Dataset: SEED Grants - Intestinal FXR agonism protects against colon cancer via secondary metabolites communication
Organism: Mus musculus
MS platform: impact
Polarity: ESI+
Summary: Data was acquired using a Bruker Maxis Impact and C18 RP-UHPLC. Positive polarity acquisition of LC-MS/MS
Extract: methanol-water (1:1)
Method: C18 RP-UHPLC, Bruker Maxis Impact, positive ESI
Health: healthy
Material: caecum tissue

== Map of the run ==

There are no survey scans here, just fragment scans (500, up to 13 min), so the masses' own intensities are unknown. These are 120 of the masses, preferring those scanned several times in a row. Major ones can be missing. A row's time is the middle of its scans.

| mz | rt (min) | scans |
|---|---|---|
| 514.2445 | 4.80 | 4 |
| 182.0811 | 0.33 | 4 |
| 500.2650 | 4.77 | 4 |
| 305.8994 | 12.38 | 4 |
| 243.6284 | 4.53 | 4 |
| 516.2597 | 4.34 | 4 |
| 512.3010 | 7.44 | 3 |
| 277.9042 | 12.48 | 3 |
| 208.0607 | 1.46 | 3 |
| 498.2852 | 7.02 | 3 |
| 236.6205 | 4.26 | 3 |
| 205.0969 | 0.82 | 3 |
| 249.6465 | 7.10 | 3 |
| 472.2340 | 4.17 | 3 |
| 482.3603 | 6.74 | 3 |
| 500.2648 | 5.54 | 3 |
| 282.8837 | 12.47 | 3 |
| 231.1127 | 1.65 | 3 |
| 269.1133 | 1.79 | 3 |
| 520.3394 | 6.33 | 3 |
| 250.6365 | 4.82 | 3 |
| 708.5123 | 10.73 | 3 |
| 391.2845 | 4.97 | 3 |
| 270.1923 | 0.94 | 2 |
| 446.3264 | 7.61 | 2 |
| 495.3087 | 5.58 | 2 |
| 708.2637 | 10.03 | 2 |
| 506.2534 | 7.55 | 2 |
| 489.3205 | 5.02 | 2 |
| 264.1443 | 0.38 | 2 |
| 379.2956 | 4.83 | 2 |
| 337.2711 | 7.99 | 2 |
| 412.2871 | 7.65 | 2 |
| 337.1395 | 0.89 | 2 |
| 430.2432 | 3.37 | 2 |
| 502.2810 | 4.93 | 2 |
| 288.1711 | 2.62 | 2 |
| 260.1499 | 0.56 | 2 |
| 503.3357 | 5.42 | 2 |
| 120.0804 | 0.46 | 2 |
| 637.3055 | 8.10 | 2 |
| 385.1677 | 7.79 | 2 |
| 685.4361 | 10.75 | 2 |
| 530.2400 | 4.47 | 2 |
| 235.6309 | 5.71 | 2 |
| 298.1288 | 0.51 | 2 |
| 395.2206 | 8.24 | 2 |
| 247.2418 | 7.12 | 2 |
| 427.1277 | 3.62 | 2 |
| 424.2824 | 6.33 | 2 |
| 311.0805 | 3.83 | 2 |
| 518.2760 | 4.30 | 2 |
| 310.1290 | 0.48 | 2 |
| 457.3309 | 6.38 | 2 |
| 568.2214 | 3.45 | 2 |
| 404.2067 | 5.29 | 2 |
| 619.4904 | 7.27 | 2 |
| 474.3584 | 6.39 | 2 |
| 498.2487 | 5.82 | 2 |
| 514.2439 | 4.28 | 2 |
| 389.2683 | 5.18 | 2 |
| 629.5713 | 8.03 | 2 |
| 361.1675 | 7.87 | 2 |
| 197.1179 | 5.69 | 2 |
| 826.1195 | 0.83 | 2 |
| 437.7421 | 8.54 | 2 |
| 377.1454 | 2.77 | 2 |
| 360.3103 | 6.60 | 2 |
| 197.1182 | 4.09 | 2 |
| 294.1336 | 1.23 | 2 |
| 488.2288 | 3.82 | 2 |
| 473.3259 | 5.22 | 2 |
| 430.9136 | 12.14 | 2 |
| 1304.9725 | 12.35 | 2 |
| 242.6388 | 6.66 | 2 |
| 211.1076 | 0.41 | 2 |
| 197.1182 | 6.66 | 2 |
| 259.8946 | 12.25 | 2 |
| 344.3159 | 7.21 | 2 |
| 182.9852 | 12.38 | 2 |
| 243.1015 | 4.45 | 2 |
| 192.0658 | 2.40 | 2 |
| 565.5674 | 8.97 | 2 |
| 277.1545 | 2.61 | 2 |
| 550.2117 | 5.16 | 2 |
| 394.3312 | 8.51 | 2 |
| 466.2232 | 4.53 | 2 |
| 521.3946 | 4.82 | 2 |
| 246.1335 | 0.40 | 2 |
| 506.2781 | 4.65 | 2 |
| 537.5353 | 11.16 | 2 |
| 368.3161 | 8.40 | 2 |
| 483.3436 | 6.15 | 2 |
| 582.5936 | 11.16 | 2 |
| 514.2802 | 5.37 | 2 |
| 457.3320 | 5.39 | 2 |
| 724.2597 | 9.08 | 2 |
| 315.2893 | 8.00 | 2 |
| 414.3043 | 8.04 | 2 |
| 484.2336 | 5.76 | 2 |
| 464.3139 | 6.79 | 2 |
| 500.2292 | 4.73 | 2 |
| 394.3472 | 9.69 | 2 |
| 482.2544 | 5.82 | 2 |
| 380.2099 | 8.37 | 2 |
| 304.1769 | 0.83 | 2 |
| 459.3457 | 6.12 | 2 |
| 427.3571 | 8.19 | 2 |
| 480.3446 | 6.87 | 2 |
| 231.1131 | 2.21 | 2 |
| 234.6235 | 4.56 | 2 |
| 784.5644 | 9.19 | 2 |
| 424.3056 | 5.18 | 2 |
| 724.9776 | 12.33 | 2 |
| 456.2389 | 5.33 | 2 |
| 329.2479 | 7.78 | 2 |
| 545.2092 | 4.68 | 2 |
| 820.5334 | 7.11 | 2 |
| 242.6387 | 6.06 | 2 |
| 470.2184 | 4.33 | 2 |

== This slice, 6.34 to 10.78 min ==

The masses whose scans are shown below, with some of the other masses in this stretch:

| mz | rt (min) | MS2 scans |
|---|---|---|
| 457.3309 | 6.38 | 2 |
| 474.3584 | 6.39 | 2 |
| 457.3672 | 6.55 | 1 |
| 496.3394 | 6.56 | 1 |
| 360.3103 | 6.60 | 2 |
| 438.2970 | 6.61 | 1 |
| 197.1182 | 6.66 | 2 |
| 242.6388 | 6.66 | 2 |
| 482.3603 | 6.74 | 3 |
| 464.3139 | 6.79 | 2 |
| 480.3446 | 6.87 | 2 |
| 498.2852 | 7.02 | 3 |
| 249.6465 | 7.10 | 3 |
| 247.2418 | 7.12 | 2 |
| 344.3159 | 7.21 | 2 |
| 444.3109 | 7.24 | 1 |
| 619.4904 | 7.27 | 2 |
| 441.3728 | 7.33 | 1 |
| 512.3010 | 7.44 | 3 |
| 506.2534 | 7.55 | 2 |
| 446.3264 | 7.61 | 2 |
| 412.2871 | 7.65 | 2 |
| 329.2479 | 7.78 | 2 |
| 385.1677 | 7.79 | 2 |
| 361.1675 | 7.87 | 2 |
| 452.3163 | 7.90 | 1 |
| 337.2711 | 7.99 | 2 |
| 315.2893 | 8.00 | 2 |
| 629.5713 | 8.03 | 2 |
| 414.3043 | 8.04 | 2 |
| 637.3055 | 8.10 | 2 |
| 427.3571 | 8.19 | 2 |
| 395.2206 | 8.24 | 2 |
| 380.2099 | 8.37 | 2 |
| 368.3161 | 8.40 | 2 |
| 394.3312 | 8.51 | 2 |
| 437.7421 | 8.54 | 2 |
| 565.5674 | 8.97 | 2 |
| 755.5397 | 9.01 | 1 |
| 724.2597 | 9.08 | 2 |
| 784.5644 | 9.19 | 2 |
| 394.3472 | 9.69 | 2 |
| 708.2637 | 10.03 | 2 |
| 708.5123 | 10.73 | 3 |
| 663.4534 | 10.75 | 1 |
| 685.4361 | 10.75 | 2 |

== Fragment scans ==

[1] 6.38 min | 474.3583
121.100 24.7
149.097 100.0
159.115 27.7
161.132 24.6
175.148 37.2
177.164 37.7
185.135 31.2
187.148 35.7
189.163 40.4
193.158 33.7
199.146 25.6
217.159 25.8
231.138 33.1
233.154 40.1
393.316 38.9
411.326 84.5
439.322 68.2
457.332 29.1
Ion C29H48NO4+, likely [M+NH4]+ of C29H44O4; structure open. (p = 0.97).
Chance of each structure for C29H44O4 [M+NH4]+:
CC(C)=CCCC1=C2C(CC3(C)C2CC(O)C2C4(C)CCC(O)C(C)C4CCC23C)OC1=O, p=6%
30-Norhederagenin, C=C1CCC2(C(=O)O)CCC3(C)C(=CCC4C5(C)CCC(O)C(C)(CO)C5CCC43C)C2C1, p=3%
CC1CCCC2(C(=O)O)CCC3(C)C(=CCC4C5(C)CC(=O)C(O)C(C)(C)C5CCC43C)C12, p=3%
something else, p=88%
Annotated peaks:
m/z 121.100 C9H13+
m/z 149.097 C10H13O+
m/z 161.132 C12H17+
m/z 175.148 C13H19+
m/z 177.164 C13H21+
m/z 187.148 C14H19+
m/z 189.163 C14H21+
m/z 193.158 C13H21O+
m/z 217.159 C15H21O+
m/z 231.138 C15H19O2+
m/z 233.154 C15H21O2+
m/z 393.316 C28H41O+
m/z 411.326 C28H43O2+ loss of CH5NO2
m/z 457.332 C29H45O4+ loss of NH3

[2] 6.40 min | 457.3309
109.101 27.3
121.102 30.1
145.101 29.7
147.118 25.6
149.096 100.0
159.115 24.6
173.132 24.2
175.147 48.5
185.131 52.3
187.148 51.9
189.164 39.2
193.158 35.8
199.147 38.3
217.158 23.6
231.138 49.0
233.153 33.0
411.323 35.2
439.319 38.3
Elutes with scan 1, and the two masses fit one molecule, C29H44O4, as [M+NH4]+ there and [M+H]+ here. That would make the ion C29H45O4+.
Annotated peaks:
m/z 109.101 C8H13+
m/z 121.102 C9H13+
m/z 145.101 C11H13+
m/z 149.096 C10H13O+
m/z 173.132 C13H17+
m/z 175.147 C13H19+
m/z 185.131 C14H17+
m/z 187.148 C14H19+
m/z 189.164 C14H21+
m/z 193.158 C13H21O+
m/z 199.147 C15H19+
m/z 217.158 C15H21O+
m/z 231.138 C15H19O2+
m/z 233.153 C15H21O2+
m/z 411.323 C28H43O2+ loss of CH2O2
m/z 439.319 C29H43O3+ loss of H2O

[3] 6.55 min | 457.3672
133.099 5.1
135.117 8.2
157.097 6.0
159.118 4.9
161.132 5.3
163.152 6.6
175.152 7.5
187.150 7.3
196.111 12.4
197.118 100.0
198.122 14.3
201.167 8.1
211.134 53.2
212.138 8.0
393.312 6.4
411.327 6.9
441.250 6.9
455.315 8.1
Composition C30H49O3+; not identified further. (p = 0.98).
Chance of each structure for C30H48O3 [M+H]+:
Betulinic Acid, C=C(C)C1CCC2(C(=O)O)CCC3(C)C(CCC4C5(C)CCC(O)C(C)(C)C5CCC43C)C12, p=11%
Microfokienoxane a, CC1CCC23COC4(C=CC5C6(C)CCC(O)C(C)(C)C6CCC5(C)C4(C)CC2O)C3C1C, p=4%
CC1CCC2(OC=O)CCC3(C)C(=CCC4C5(C)CCC(O)C(C)(C)C5CCC43C)C2C1C, p=4%
something else, p=81%
Annotated peaks:
m/z 135.117 C10H15+
m/z 161.132 C12H17+
m/z 197.118 C11H17O3+
m/z 411.327 C28H43O2+ loss of C2H6O

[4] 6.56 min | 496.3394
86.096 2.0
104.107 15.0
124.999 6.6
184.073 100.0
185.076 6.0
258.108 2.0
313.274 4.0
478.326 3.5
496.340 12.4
Lipid: LPC 16:0 (C24H50NO7P, [M+H]+). Branching and the place of the chain on the backbone are not determined.
Annotated peaks:
m/z 104.107 C5H14NO+
m/z 124.999 C2H6O4P+
m/z 184.073 C5H15NO4P+
m/z 496.340 C24H51NO7P+ precursor

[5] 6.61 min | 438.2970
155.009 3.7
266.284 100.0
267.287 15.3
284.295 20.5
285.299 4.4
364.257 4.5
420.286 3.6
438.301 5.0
Ion C21H45NO6P+, likely [M+H]+ of C21H44NO6P; structure open. (p = 0.98). Class: Glycerophospholipids.
Annotated peaks:
m/z 266.284 C18H36N+
m/z 284.295 C18H38NO+
m/z 438.301 C21H45NO6P+ precursor

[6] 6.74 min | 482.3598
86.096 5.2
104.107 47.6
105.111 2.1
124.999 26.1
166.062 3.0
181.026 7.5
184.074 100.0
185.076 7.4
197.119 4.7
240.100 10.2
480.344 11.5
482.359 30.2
Level 3: C24H52NO6P | [M+H]+ | LPC O-16:0 or isomer. (ether lysophosphatidylcholine).
Annotated peaks:
m/z 86.096 C5H12N+
m/z 104.107 C5H14NO+
m/z 124.999 C2H6O4P+
m/z 166.062 C5H13NO3P+
m/z 184.074 C5H15NO4P+
m/z 482.359 C24H53NO6P+ precursor

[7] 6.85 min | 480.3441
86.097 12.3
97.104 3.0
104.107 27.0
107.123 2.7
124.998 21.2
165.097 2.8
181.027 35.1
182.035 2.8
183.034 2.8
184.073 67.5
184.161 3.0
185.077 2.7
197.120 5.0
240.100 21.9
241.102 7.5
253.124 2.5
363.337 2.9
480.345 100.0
Ion C24H51NO6P+, likely [M+H]+ of C24H50NO6P; structure open. (p = 0.95). Class: Glycerophospholipids.
Annotated peaks:
m/z 86.097 C5H12N+
m/z 104.107 C5H14NO+
m/z 181.027 C5H10O5P+
m/z 184.073 C5H15NO4P+
m/z 480.345 C24H51NO6P+ precursor

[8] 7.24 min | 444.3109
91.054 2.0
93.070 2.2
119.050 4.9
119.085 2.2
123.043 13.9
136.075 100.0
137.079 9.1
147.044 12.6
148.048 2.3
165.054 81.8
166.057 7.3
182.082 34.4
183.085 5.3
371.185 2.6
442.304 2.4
Lipid FA 18:2 amide of tyrosine (C27H41NO4, [M+H]+), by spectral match. Class: N-acyl amide.
Annotated peaks:
m/z 91.054 C7H7+
m/z 93.070 C7H9+
m/z 119.085 C9H11+
m/z 123.043 C7H7O2+
m/z 136.075 C8H10NO+
m/z 147.044 C9H7O2+
m/z 165.054 C9H9O3+

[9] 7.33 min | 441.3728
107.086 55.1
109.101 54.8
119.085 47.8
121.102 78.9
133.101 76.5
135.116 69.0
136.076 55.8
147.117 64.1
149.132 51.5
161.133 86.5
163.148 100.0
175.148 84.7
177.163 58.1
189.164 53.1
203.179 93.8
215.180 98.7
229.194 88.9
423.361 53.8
[M+H]+, C30H48O2, CC1(C)C=CC2(C)CCC3(C)C(=CCC4C5(C)CCC(O)C(C)(CO)C5CCC43C)C2C1, Soyaspongenol C [level 2]. (Lipids and lipid-like molecules / Prenol lipids).
Annotated peaks:
m/z 107.086 C8H11+
m/z 109.101 C8H13+
m/z 119.085 C9H11+
m/z 133.101 C10H13+
m/z 135.116 C10H15+
m/z 147.117 C11H15+
m/z 149.132 C11H17+
m/z 161.133 C12H17+
m/z 163.148 C12H19+
m/z 175.148 C13H19+
m/z 177.163 C13H21+
m/z 189.164 C14H21+
m/z 203.179 C15H23+
m/z 215.180 C16H23+
m/z 229.194 C17H25+
m/z 423.361 C30H47O+ loss of H2O

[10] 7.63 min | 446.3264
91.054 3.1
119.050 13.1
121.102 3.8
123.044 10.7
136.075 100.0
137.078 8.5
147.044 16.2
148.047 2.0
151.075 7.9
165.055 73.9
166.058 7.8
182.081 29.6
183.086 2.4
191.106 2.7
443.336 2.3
Composition C27H44NO4+; not identified further. (p = 1.00). Class: Carboxylic acids and derivatives.
Annotated peaks:
m/z 123.044 C7H7O2+
m/z 136.075 C8H10NO+
m/z 147.044 C9H7O2+
m/z 151.075 C9H11O2+
m/z 165.055 C9H9O3+
m/z 182.081 C9H12NO3+

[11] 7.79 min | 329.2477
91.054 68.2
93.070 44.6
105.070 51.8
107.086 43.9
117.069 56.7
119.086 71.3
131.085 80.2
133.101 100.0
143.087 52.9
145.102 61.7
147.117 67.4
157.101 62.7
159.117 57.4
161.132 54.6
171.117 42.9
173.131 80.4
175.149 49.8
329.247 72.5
Composition C22H33O2+; not identified further. (p = 1.00).
Annotated peaks:
m/z 91.054 C7H7+
m/z 93.070 C7H9+
m/z 105.070 C8H9+
m/z 107.086 C8H11+
m/z 117.069 C9H9+
m/z 119.086 C9H11+
m/z 131.085 C10H11+
m/z 133.101 C10H13+
m/z 147.117 C11H15+
m/z 157.101 C12H13+
m/z 159.117 C12H15+
m/z 161.132 C12H17+
m/z 171.117 C13H15+
m/z 173.131 C13H17+
m/z 329.247 C22H33O2+ precursor

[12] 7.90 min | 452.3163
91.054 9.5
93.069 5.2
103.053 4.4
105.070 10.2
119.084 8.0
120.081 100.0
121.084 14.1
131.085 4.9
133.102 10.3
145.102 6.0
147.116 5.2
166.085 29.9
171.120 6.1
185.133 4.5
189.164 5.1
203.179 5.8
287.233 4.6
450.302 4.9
[M+H]+ of FA 20:4 amide of phenylalanine, C29H41NO3; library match, given at the level the spectrum supports. (N-acyl amide).
Annotated peaks:
m/z 91.054 C7H7+
m/z 93.069 C7H9+
m/z 105.070 C8H9+
m/z 119.084 C9H11+
m/z 120.081 C8H10N+
m/z 131.085 C10H11+
m/z 133.102 C10H13+
m/z 145.102 C11H13+
m/z 147.116 C11H15+
m/z 166.085 C9H12NO2+
m/z 185.133 C14H17+
m/z 189.164 C14H21+
m/z 203.179 C15H23+

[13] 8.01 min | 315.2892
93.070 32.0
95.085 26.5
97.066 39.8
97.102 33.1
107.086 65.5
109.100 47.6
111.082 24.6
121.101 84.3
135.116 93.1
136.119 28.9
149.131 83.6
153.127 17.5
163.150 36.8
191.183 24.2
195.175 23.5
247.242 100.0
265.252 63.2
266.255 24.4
Ion C19H39O3+, likely [M+H]+ of C19H38O3; structure open. (p = 0.98). Class: Fatty Acyls.
Annotated peaks:
m/z 93.070 C7H9+
m/z 95.085 C7H11+
m/z 107.086 C8H11+
m/z 121.101 C9H13+
m/z 135.116 C10H15+
m/z 149.131 C11H17+
m/z 153.127 C10H17O+
m/z 247.242 C18H31+
m/z 265.252 C18H33O+

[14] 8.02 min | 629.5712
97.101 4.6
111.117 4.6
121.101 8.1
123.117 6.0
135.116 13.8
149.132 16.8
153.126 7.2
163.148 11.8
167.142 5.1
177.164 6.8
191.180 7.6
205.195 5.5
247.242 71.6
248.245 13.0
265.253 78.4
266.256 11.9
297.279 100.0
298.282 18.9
Composition C38H77O6+; not identified further. (p = 0.99). Class: Fatty Acyls.
Annotated peaks:
m/z 97.101 C7H13+
m/z 111.117 C8H15+
m/z 121.101 C9H13+
m/z 123.117 C9H15+
m/z 135.116 C10H15+
m/z 149.132 C11H17+
m/z 153.126 C10H17O+
m/z 163.148 C12H19+
m/z 177.164 C13H21+
m/z 191.180 C14H23+
m/z 205.195 C15H25+
m/z 247.242 C18H31+
m/z 265.253 C18H33O+
m/z 297.279 C19H37O2+

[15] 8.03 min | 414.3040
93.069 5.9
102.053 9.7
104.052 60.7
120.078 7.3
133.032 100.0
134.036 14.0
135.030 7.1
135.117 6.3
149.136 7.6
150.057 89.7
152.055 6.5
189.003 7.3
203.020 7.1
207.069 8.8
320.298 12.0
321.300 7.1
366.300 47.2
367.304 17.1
Lipid FA 18:1 amide of methionine (C23H43NO3S, [M+H]+), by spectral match. Compound class: N-acyl amide.
Annotated peaks:
m/z 93.069 C7H9+
m/z 104.052 C4H10NS+
m/z 133.032 C5H9O2S+
m/z 135.117 C10H15+
m/z 150.057 C5H12NO2S+
m/z 366.300 C22H40NO3+ loss of CH4S

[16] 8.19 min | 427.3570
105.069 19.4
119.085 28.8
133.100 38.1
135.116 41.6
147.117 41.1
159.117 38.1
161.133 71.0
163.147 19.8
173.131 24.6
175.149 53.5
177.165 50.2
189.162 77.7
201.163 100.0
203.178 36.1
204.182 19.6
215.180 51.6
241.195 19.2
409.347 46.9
Composition C29H47O2+; not identified further. (p = 1.00).
Annotated peaks:
m/z 105.069 C8H9+
m/z 119.085 C9H11+
m/z 133.100 C10H13+
m/z 135.116 C10H15+
m/z 147.117 C11H15+
m/z 159.117 C12H15+
m/z 161.133 C12H17+
m/z 163.147 C12H19+
m/z 201.163 C15H21+
m/z 203.178 C15H23+
m/z 215.180 C16H23+
m/z 241.195 C18H25+
m/z 409.347 C29H45O+ loss of H2O

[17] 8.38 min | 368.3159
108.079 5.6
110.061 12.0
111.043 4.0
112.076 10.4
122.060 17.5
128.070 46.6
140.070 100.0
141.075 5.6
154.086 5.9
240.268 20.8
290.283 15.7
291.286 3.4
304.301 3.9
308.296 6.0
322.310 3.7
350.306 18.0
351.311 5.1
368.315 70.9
Composition C22H42NO3+; not identified further. (p = 0.94).
Annotated peaks:
m/z 112.076 C6H10NO+
m/z 122.060 C7H8NO+
m/z 128.070 C6H10NO2+
m/z 140.070 C7H10NO2+
m/z 154.086 C8H12NO2+
m/z 240.268 C16H34N+
m/z 290.283 C20H36N+ loss of C2H6O3
m/z 308.296 C20H38NO+ loss of C2H4O2
m/z 350.306 C22H40NO2+ loss of H2O
m/z 368.315 C22H42NO3+ precursor

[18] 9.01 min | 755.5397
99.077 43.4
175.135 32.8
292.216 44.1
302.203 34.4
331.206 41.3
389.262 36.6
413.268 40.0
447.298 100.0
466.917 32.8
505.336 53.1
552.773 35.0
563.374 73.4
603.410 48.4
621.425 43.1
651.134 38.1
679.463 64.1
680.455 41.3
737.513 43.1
Not annotated.

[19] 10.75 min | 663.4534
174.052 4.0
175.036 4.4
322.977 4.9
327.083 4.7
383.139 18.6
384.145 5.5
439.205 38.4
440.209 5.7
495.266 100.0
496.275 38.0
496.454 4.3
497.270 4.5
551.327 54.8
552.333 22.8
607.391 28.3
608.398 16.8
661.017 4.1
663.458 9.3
[M+H]+ of Tris(2,4-di-tert-butylphenyl)phosphate (C42H63O4P); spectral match. CC(C)(C)c1ccc(OP(=O)(Oc2ccc(C(C)(C)C)cc2C(C)(C)C)Oc2ccc(C(C)(C)C)cc2C(C)(C)C)c(C(C)(C)C)c1. (Organic acids and derivatives / Organic phosphoric acids and derivatives).
Annotated peaks:
m/z 383.139 C22H24O4P+
m/z 495.266 C30H40O4P+
m/z 496.275 C30H41O4P+•
m/z 551.327 C34H48O4P+
m/z 607.391 C38H56O4P+ loss of C4H8
m/z 608.398 C38H57O4P+•
m/z 663.458 C42H64O4P+ precursor

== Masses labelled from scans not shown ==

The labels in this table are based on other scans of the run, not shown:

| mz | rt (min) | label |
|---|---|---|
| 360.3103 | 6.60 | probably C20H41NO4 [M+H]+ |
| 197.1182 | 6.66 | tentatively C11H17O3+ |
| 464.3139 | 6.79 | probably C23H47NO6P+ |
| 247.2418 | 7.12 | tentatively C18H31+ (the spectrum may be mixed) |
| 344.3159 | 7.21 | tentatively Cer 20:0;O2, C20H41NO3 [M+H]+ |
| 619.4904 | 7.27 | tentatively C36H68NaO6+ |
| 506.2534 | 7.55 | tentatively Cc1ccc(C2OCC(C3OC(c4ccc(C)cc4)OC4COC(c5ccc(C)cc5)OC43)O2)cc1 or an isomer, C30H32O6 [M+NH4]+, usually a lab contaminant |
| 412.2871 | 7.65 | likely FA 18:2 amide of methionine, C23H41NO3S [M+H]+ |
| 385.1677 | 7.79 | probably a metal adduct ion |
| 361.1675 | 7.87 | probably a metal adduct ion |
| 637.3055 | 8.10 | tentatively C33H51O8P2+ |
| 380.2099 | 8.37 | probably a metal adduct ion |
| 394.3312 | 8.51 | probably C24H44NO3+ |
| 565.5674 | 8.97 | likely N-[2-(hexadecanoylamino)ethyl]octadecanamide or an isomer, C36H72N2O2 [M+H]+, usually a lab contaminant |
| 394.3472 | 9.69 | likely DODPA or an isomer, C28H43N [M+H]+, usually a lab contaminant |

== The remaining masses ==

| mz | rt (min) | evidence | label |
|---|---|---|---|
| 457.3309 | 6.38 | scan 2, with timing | probably [M+H]+ of the molecule that gives 474.3584 (C29H44O4) |
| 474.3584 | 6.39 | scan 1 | probably C29H44O4 [M+NH4]+ |
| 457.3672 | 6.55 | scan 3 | C30H49O3+ |
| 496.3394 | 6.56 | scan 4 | LPC 16:0, C24H50NO7P [M+H]+ |
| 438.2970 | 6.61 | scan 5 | probably C21H44NO6P [M+H]+ |
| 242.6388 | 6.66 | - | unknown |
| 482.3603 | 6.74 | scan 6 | tentatively LPC O-16:0 or an isomer, C24H52NO6P [M+H]+ |
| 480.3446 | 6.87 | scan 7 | probably C24H50NO6P [M+H]+ |
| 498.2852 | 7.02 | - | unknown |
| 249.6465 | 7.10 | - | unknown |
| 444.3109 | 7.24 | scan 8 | putatively FA 18:2 amide of tyrosine, C27H41NO4 [M+H]+ |
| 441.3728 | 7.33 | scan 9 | putatively Soyaspongenol C, C30H48O2 [M+H]+ |
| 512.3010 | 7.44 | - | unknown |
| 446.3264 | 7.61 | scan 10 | C27H44NO4+ |
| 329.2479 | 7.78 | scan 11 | C22H33O2+ |
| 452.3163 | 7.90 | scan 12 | putatively FA 20:4 amide of phenylalanine, C29H41NO3 [M+H]+ |
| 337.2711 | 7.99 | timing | probably [M+Na]+ of the molecule that gives 315.2893 (C19H38O3) |
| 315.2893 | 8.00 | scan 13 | probably C19H38O3 [M+H]+ |
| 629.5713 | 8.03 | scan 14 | C38H77O6+ |
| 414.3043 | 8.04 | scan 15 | putatively FA 18:1 amide of methionine, C23H43NO3S [M+H]+ |
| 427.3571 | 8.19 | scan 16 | C29H47O2+ |
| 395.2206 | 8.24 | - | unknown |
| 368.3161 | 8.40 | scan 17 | C22H42NO3+ |
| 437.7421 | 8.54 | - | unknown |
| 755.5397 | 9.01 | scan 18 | unknown |
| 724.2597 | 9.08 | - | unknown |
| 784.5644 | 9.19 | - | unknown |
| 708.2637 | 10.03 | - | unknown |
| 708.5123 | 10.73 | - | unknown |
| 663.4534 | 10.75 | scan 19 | putatively Tris(2,4-di-tert-butylphenyl)phosphate, C42H63O4P [M+H]+, usually a lab contaminant |
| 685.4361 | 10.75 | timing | probably [M+Na]+ of the molecule that gives 663.4534 (putatively Tris(2,4-di-tert-butylphenyl)phosphate), usually a lab contaminant |

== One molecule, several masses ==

- At 6.39 min, 2 masses probably come from one molecule, C29H44O4: 474.3584 [M+NH4]+ and 457.3309 [M+H]+.
- At 8.00 min, 2 masses probably come from one molecule, C19H38O3: 315.2893 [M+H]+ and 337.2711 [M+Na]+.
- At 10.75 min, 2 masses probably come from one molecule, putatively Tris(2,4-di-tert-butylphenyl)phosphate (C42H63O4P), usually a lab contaminant: 663.4534 [M+H]+ and 685.4361 [M+Na]+.